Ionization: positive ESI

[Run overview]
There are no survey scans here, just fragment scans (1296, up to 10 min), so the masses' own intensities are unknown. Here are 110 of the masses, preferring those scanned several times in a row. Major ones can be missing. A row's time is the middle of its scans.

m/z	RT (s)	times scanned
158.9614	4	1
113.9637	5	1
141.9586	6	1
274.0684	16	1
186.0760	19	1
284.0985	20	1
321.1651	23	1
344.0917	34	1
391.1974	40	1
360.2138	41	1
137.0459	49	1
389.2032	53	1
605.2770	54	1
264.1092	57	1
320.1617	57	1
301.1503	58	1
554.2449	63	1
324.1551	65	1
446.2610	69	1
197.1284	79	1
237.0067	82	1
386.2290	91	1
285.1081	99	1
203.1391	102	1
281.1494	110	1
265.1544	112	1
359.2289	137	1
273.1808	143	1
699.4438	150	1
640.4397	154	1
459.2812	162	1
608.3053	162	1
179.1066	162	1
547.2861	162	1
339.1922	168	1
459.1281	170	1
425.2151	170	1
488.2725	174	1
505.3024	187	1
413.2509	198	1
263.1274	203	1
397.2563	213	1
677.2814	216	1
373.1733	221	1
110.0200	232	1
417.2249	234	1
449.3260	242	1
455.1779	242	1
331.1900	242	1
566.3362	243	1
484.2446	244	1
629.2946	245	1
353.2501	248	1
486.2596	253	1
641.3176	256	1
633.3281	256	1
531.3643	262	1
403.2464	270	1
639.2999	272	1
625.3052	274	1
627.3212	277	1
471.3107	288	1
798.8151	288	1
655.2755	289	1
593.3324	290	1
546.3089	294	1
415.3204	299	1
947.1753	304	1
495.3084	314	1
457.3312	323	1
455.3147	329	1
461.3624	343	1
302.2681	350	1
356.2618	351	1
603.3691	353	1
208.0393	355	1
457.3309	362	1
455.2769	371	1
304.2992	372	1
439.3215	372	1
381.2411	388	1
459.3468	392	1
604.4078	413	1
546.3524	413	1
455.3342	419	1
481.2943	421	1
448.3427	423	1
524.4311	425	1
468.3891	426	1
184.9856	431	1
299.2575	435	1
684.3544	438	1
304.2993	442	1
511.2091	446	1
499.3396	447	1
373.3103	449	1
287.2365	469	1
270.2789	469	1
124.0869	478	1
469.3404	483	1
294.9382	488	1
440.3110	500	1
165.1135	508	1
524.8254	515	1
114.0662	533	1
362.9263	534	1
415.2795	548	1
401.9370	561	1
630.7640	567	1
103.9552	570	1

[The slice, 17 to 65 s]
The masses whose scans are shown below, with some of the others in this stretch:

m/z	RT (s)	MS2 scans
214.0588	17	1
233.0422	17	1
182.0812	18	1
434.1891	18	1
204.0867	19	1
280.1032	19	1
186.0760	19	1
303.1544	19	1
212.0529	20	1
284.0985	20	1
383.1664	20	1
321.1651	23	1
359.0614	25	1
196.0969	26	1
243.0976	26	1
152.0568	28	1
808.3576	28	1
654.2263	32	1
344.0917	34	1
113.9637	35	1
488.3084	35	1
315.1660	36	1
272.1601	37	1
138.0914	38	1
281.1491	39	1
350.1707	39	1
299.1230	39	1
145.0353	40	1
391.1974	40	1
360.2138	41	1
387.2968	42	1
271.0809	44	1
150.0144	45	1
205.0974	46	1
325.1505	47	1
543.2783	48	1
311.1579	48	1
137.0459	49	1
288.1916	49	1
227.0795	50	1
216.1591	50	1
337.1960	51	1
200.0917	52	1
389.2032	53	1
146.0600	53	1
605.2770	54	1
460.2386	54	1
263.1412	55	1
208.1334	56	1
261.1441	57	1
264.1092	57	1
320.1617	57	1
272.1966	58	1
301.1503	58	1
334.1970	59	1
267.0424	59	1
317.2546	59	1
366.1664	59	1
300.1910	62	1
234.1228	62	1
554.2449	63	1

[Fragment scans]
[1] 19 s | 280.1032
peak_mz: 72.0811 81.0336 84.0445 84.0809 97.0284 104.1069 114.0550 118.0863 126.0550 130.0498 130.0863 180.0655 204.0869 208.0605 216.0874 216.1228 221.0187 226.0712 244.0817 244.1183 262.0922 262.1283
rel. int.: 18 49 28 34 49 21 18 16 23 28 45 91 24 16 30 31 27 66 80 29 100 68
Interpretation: Precursor loses H2O to 262.0922, 2 H2O to 244.0817, 3 H2O to 226.0712, CH2O2 + H2O to 216.0874. By mass alone: 130.0863 C6H12NO2+, 130.0498 C5H8NO3+, 126.0550 C6H8NO2+, 118.0863 C5H12NO2+, 114.0550 C5H8NO2+, 104.1069 C5H14NO+, 97.0284 C5H5O2+, 84.0809 C5H10N+, 84.0445 C4H6NO+, 81.0336 C5H5O+, 72.0811 C4H10N+. Commonly read as 104.1069 (choline), 84.0809 (lysine or pipecolate immonium), 84.0445 (glutamate or glutamine fragment), though other structures fit.

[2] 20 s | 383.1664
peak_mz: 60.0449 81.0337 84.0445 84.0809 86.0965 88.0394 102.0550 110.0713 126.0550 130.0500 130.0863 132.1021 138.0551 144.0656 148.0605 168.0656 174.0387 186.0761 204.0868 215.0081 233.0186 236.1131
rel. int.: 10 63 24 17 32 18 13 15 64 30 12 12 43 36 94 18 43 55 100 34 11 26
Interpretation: By mass alone: 168.0656 C8H10NO3+, 144.0656 C6H10NO3+, 138.0551 C7H8NO2+, 132.1021 C6H14NO2+, 130.0863 C6H12NO2+, 130.0500 C5H8NO3+, 126.0550 C6H8NO2+, 110.0713 C5H8N3+, 102.0550 C4H8NO2+, 88.0394 C3H6NO2+, 86.0965 C5H12N+, 84.0809 C5H10N+, 84.0445 C4H6NO+, 81.0337 C5H5O+, 60.0449 C2H6NO+. Commonly read as 86.0965 (leucine or isoleucine immonium), 84.0809 (lysine or pipecolate immonium), 84.0445 (glutamate or glutamine fragment), though other structures fit. Candidate ion formulas, none certain: C14H27N2O10+ 0.37. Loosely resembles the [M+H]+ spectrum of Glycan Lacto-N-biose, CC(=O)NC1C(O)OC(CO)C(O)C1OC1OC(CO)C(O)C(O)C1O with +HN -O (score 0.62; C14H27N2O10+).

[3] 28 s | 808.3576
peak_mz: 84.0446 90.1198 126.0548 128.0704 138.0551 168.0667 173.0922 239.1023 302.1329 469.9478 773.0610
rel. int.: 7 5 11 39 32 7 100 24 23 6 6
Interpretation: Tentatively CC(=O)NC1C(O)OC(CO)C(O)C1OC(C)C(=O)NC(C)C(=O)NC(CCC(=O)NC(CCCC(N)C(=O)O)C(=O)NC(C)C(=O)NC(C)C(=O)O)C(=O)O or a related isomer (C32H53N7O17, [M+H]+).
Structure candidates for C32H53N7O17 [M+H]+, most likely first: CC(=O)NC1C(O)OC(CO)C(O)C1OC(C)C(=O)NC(C)C(=O)NC(CCC(=O)NC(CCCC(N)C(=O)O)C(=O)NC(C)C(=O)NC(C)C(=O)O)C(=O)O (0.38) | CC(=O)NC1C(O)OC(CO)C(O)C1OC(C)C(=O)NC(C)C(=O)NC(C)C(=O)NC(CCC(=O)NC(CCCC(N)C(=O)O)C(=O)NC(C)C(=O)O)C(=O)O (in silico) (0.03) | none of these (0.59)
Assigned peaks: 239.1023 = C11H15N2O4+ | 173.0922 = C7H13N2O3+ | 138.0551 = C7H8NO2+ | 128.0704 = C6H10NO2+ | 126.0548 = C6H8NO2+ | 84.0446 = C4H6NO+

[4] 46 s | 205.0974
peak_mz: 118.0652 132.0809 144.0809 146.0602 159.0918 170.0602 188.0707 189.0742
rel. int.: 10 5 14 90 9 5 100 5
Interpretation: [M+H]+, C11H12N2O2, OC(=O)C(N)Cc1c[nH]c2ccccc12, Tryptophan [level 2] Could also be O=C(O)CNCc1c[nH]c2ccccc12. Class: Indoles and derivatives.
Assigned peaks: 188.0707 = C11H10NO2+ loss of NH3 | 170.0602 = C11H8NO+ loss of H2O + NH3 | 159.0918 = C10H11N2+ loss of CH2O2 | 146.0602 = C9H8NO+ loss of C2H5NO | 144.0809 = C10H10N+ loss of CH3NO2 | 132.0809 = C9H10N+ loss of C2H3NO2 | 118.0652 = C8H8N+ loss of C3H5NO2

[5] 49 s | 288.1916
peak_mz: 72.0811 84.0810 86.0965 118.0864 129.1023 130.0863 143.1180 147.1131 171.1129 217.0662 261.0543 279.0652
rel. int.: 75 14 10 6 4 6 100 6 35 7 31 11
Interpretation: Tentatively Ala-Val-Val, CC(N)C(=O)NC(C(=O)NC(C(=O)O)C(C)C)C(C)C or a related isomer (C13H25N3O4, [M+H]+).
Assigned peaks: 171.1129 = C8H15N2O2+ | 147.1131 = C6H15N2O2+ | 143.1180 = C7H15N2O+ | 130.0863 = C6H12NO2+ | 129.1023 = C6H13N2O+ | 118.0864 = C5H12NO2+ | 86.0965 = C5H12N+ | 84.0810 = C5H10N+ | 72.0811 = C4H10N+

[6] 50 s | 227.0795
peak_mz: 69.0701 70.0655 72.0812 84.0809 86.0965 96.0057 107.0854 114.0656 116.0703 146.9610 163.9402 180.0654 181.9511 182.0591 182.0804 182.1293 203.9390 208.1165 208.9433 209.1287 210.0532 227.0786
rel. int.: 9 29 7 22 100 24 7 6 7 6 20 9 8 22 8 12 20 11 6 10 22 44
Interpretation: Elutes with scan 4, and the two masses fit one molecule, C11H12N2O2, as [M+H]+ there and [M+Na]+ here. The ion is then C11H12N2NaO2+.

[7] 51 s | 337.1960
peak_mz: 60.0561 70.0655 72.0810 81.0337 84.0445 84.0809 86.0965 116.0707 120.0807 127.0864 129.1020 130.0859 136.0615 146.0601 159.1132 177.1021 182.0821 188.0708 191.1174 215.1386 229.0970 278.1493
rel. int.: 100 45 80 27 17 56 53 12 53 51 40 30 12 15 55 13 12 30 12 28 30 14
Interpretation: By mass alone: 159.1132 C7H15N2O2+, 120.0807 C8H10N+, 116.0707 C5H10NO2+, 86.0965 C5H12N+, 84.0809 C5H10N+, 84.0445 C4H6NO+, 81.0337 C5H5O+, 72.0810 C4H10N+, 70.0655 C4H8N+. Commonly read as 120.0807 (phenylalanine immonium), 86.0965 (leucine or isoleucine immonium), 84.0809 (lysine or pipecolate immonium), though other structures fit.

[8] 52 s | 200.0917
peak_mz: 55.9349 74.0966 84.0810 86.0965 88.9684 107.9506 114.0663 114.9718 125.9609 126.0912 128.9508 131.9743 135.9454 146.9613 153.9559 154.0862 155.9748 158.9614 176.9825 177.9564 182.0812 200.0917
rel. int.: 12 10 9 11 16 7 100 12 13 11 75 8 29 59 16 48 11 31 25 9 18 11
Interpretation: Ion formula C9H14NO4+; adduct and structure open. This scan alone may not settle the call. Much of the strong signal is not assigned to this ion.

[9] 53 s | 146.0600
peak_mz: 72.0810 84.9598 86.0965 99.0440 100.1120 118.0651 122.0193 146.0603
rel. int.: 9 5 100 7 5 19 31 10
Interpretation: Ion formula C9H8NO+; adduct and structure open. Much of the strong signal is not assigned to this ion.

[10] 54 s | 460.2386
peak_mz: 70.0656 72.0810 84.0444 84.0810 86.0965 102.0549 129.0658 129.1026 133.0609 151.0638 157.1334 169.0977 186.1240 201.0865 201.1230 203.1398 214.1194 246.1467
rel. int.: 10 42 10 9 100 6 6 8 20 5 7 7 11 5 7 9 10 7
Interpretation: Tentative composition C19H34N5O8+.
Assigned peaks: 214.1194 = C9H16N3O3+ | 203.1398 = C9H19N2O3+ | 201.1230 = C9H17N2O3+ | 201.0865 = C8H13N2O4+ | 186.1240 = C8H16N3O2+ | 169.0977 = C8H13N2O2+ | 157.1334 = C8H17N2O+ | 133.0609 = C4H9N2O3+ | 129.1026 = C6H13N2O+ | 129.0658 = C5H9N2O2+ | 102.0549 = C4H8NO2+ | 86.0965 = C5H12N+ | 84.0810 = C5H10N+ | 84.0444 = C4H6NO+ | 72.0810 = C4H10N+ | 70.0656 = C4H8N+

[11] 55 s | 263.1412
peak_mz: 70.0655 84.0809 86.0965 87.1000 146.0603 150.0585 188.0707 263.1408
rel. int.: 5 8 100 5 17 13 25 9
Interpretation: Ion C11H21N2O5+, likely [M+H]+ of C11H20N2O5; structure open. The selected precursor is its M+2 isotope peak.

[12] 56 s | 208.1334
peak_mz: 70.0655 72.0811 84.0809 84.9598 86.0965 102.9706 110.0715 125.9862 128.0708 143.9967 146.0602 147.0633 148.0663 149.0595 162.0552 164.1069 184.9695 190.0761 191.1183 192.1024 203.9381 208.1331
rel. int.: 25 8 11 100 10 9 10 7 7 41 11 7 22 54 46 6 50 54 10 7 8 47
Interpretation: Tentative composition C12H18NO2+. Much of the strong signal is not assigned to this ion.

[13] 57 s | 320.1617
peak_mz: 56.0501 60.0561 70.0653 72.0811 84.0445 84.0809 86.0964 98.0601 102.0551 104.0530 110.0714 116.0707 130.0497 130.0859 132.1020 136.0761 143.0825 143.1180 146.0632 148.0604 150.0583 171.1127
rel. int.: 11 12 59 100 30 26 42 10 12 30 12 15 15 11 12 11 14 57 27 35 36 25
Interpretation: Ion C13H26N3O4S+, likely [M+H]+ of C13H25N3O4S; structure open.
Structure candidates for C13H25N3O4S [M+H]+, most likely first: Val-Ala-Met, CSCCC(NC(=O)C(C)NC(=O)C(N)C(C)C)C(=O)O (0.28) | none of these (0.72)
Assigned peaks: 171.1127 = C8H15N2O2+ | 150.0583 = C5H12NO2S+ | 148.0604 = C5H10NO4+ | 146.0632 = C6H12NOS+ | 143.1180 = C7H15N2O+ | 143.0825 = C6H11N2O2+ | 136.0761 = C8H10NO+ | 132.1020 = C6H14NO2+ | 130.0859 = C6H12NO2+ | 130.0497 = C5H8NO3+ | 116.0707 = C5H10NO2+ | 110.0714 = C5H8N3+ | 104.0530 = C4H10NS+ | 102.0551 = C4H8NO2+ | 98.0601 = C5H8NO+ | 86.0964 = C5H12N+ | 84.0809 = C5H10N+ | 84.0445 = C4H6NO+ | 72.0811 = C4H10N+ | 70.0653 = C4H8N+ | 56.0501 = C3H6N+

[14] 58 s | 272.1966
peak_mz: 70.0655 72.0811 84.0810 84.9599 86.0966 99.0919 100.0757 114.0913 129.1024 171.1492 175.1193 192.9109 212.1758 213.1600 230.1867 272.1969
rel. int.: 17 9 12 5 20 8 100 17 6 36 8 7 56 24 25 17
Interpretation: Tentatively N-[4-[3-acetamidopropyl(acetyl)amino]butyl]acetamide, CC(=O)NCCCCN(CCCNC(C)=O)C(C)=O (C13H25N3O3, [M+H]+). Class: Carboxylic acids and derivatives.
Structure candidates for C13H25N3O3 [M+H]+, most likely first: N-[4-[3-acetamidopropyl(acetyl)amino]butyl]acetamide, CC(=O)NCCCCN(CCCNC(C)=O)C(C)=O (0.56) | none of these (0.44)
Assigned peaks: 272.1969 = C13H26N3O3+ precursor | 230.1867 = C11H24N3O2+ loss of C2H2O | 213.1600 = C11H21N2O2+ loss of C2H5NO | 212.1758 = C11H22N3O+ loss of C2H4O2 | 171.1492 = C9H19N2O+ | 129.1024 = C6H13N2O+ | 114.0913 = C6H12NO+ | 100.0757 = C5H10NO+ | 99.0919 = C5H11N2+ | 86.0966 = C5H12N+ | 84.0810 = C5H10N+ | 72.0811 = C4H10N+ | 70.0655 = C4H8N+

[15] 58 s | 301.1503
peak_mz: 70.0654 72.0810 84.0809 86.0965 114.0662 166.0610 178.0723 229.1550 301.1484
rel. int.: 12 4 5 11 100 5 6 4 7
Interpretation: Ion C12H21N4O5+, likely [M+H]+ of C12H20N4O5; structure open.
Assigned peaks: 301.1484 = C12H21N4O5+ precursor | 229.1550 = C11H21N2O3+ loss of CN2O2 | 166.0610 = C7H8N3O2+ | 114.0662 = C4H8N3O+ | 86.0965 = C5H12N+ | 84.0809 = C5H10N+ | 72.0810 = C4H10N+ | 70.0654 = C4H8N+

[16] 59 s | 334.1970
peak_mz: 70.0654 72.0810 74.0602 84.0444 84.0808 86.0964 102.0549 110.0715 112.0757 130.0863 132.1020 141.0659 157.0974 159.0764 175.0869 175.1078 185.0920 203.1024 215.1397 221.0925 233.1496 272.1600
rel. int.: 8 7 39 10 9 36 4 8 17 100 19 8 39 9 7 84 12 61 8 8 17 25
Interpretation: Tentatively Thr-Thr-Leu, CC(C)CC(NC(=O)C(NC(=O)C(N)C(C)O)C(C)O)C(=O)O or a related isomer (C14H27N3O6, [M+H]+). Class: Polypeptides.
Structure candidates for C14H27N3O6 [M+H]+, most likely first: Thr-Thr-Leu, CC(C)CC(NC(=O)C(NC(=O)C(N)C(C)O)C(C)O)C(=O)O (0.15) | Thr-Thr-Ile, CCC(C)C(NC(=O)C(NC(=O)C(N)C(C)O)C(C)O)C(=O)O (0.11) | none of these (0.74)
Assigned peaks: 272.1600 = C12H22N3O4+ loss of C2H6O2 | 233.1496 = C10H21N2O4+ | 221.0925 = C11H13N2O3+ | 215.1397 = C10H19N2O3+ | 203.1024 = C8H15N2O4+ | 185.0920 = C8H13N2O3+ | 175.1078 = C7H15N2O3+ | 175.0869 = C10H11N2O+ | 159.0764 = C6H11N2O3+ | 157.0974 = C7H13N2O2+ | 141.0659 = C6H9N2O2+ | 132.1020 = C6H14NO2+ | 130.0863 = C6H12NO2+ | 112.0757 = C6H10NO+ | 110.0715 = C5H8N3+ | 102.0549 = C4H8NO2+ | 86.0964 = C5H12N+ | 84.0808 = C5H10N+ | 84.0444 = C4H6NO+ | 74.0602 = C3H8NO+ | 72.0810 = C4H10N+ | 70.0654 = C4H8N+

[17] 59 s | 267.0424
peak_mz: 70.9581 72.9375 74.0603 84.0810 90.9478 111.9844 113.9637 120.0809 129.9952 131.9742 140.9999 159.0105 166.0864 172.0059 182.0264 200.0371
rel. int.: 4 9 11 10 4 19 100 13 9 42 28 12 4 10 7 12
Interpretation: Reads as iron adduct ion (FeC10H15N2O3+).

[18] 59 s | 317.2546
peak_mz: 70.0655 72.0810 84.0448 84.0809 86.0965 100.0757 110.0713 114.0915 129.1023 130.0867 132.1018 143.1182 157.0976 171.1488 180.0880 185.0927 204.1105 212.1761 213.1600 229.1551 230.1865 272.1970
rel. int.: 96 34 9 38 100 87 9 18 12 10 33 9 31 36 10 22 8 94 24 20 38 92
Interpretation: Tentative composition C15H33N4O3+. Another ion of the same compound would help confirm this.
Assigned peaks: 272.1970 = C13H26N3O3+ loss of C2H7N | 230.1865 = C11H24N3O2+ loss of C4H9NO | 229.1551 = C11H21N2O3+ loss of C4H12N2 | 213.1600 = C11H21N2O2+ | 212.1761 = C11H22N3O+ | 171.1488 = C9H19N2O+ | 157.0976 = C7H13N2O2+ | 143.1182 = C7H15N2O+ | 132.1018 = C6H14NO2+ | 130.0867 = C6H12NO2+ | 129.1023 = C6H13N2O+ | 114.0915 = C6H12NO+ | 110.0713 = C5H8N3+ | 100.0757 = C5H10NO+ | 86.0965 = C5H12N+ | 84.0809 = C5H10N+ | 84.0448 = C4H6NO+ | 72.0810 = C4H10N+ | 70.0655 = C4H8N+

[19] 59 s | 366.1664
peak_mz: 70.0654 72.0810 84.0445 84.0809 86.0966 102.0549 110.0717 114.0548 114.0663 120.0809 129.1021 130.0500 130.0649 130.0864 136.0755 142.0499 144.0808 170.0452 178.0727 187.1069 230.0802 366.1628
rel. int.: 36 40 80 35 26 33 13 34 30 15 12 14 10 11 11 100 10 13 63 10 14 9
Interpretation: Tentative composition C17H24N3O6+.
Assigned peaks: 366.1628 = C17H24N3O6+ precursor | 230.0802 = C13H12NO3+ | 187.1069 = C8H15N2O3+ | 170.0452 = C7H8NO4+ | 144.0808 = C10H10N+ | 142.0499 = C6H8NO3+ | 136.0755 = C8H10NO+ | 130.0864 = C6H12NO2+ | 130.0649 = C9H8N+ | 130.0500 = C5H8NO3+ | 129.1021 = C6H13N2O+ | 120.0809 = C8H10N+ | 114.0663 = C4H8N3O+ | 114.0548 = C5H8NO2+ | 110.0717 = C5H8N3+ | 102.0549 = C4H8NO2+ | 86.0966 = C5H12N+ | 84.0809 = C5H10N+ | 84.0445 = C4H6NO+ | 72.0810 = C4H10N+ | 70.0654 = C4H8N+

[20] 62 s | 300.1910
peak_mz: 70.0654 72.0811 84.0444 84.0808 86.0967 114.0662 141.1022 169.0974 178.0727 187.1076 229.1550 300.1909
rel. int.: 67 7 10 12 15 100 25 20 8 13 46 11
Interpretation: Ion C14H26N3O4+, likely [M+H]+ of C14H25N3O4; structure open.
Assigned peaks: 300.1909 = C14H26N3O4+ precursor | 229.1550 = C11H21N2O3+ loss of C3H5NO | 187.1076 = C8H15N2O3+ | 169.0974 = C8H13N2O2+ | 141.1022 = C7H13N2O+ | 114.0662 = C4H8N3O+ | 86.0967 = C5H12N+ | 84.0808 = C5H10N+ | 84.0444 = C4H6NO+ | 72.0811 = C4H10N+ | 70.0654 = C4H8N+

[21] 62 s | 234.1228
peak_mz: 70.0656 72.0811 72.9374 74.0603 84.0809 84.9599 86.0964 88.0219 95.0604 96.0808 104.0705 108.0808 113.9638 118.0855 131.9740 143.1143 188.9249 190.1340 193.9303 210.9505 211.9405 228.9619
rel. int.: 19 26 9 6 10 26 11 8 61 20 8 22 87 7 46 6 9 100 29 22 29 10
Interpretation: Precursor loses CO2 to 190.1340. By mass alone: 108.0808 C7H10N+, 104.0705 C4H10NO2+, 96.0808 C6H10N+, 95.0604 C5H7N2+, 86.0964 C5H12N+, 84.0809 C5H10N+, 74.0603 C3H8NO+, 72.0811 C4H10N+, 70.0656 C4H8N+. Commonly read as 70.0656 (proline immonium), though other structures fit.

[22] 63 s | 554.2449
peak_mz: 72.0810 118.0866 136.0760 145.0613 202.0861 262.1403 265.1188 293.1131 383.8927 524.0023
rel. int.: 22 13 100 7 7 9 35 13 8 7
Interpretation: By mass alone: 145.0613 C5H9N2O3+, 136.0760 C8H10NO+, 118.0866 C5H12NO2+, 72.0810 C4H10N+. Commonly read as 136.0760 (tyrosine immonium), though other structures fit.

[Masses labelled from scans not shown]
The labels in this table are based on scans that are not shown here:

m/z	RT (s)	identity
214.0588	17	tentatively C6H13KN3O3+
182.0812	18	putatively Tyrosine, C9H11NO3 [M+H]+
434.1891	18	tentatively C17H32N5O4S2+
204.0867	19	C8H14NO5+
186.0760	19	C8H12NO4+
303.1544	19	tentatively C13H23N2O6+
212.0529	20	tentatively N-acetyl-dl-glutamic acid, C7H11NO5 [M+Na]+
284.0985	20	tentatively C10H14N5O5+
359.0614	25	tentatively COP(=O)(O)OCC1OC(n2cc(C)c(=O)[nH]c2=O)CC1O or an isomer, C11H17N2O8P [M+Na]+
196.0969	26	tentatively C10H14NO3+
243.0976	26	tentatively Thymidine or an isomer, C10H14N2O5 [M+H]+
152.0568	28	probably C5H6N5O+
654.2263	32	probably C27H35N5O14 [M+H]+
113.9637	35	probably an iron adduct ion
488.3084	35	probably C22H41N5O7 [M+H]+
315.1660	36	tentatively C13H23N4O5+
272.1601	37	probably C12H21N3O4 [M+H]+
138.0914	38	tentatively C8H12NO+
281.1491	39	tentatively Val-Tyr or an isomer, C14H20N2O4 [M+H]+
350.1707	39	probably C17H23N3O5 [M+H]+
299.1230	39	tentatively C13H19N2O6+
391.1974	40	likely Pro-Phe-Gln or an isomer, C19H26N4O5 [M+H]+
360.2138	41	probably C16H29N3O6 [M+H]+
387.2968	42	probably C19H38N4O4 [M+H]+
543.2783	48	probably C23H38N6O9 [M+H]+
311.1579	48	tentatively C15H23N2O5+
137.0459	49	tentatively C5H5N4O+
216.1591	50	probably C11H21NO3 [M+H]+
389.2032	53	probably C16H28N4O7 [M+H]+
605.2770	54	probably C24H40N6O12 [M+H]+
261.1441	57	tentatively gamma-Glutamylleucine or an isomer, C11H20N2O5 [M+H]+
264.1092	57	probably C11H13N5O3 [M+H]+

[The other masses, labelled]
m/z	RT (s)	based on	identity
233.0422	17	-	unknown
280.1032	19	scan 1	unknown
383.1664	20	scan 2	unknown
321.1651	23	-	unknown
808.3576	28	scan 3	tentatively CC(=O)NC1C(O)OC(CO)C(O)C1OC(C)C(=O)NC(C)C(=O)NC(CCC(=O)NC(CCCC(N)C(=O)O)C(=O)NC(C)C(=O)NC(C)C(=O)O)C(=O)O or an isomer, C32H53N7O17 [M+H]+
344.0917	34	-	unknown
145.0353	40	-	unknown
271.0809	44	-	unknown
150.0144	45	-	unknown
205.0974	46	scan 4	putatively Tryptophan or an isomer, C11H12N2O2 [M+H]+
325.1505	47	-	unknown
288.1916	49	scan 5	tentatively Ala-Val-Val or an isomer, C13H25N3O4 [M+H]+
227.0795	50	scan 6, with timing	probably [M+Na]+ of the molecule that gives 205.0974 (putatively Tryptophan or an isomer)
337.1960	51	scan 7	unknown
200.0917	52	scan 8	probably C9H14NO4+ (the spectrum may be mixed)
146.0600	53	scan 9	probably C9H8NO+ (the spectrum may be mixed)
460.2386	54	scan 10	tentatively C19H34N5O8+
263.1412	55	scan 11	perhaps an isotope peak of C11H21N2O5+
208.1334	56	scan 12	tentatively C12H18NO2+ (the spectrum may be mixed)
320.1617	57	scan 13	probably C13H25N3O4S [M+H]+
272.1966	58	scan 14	tentatively N-[4-[3-acetamidopropyl(acetyl)amino]butyl]acetamide, C13H25N3O3 [M+H]+
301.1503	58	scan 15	probably C12H20N4O5 [M+H]+
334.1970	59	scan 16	tentatively Thr-Thr-Leu or an isomer, C14H27N3O6 [M+H]+
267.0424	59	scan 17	probably an iron adduct ion
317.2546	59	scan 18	tentatively C15H33N4O3+
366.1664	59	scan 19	tentatively C17H24N3O6+
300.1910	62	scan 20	probably C14H25N3O4 [M+H]+
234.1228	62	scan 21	unknown
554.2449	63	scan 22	unknown

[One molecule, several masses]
- At 46 s, 2 masses probably come from one molecule, putatively Tryptophan or an isomer (C11H12N2O2): 205.0974 [M+H]+ and 227.0795 [M+Na]+.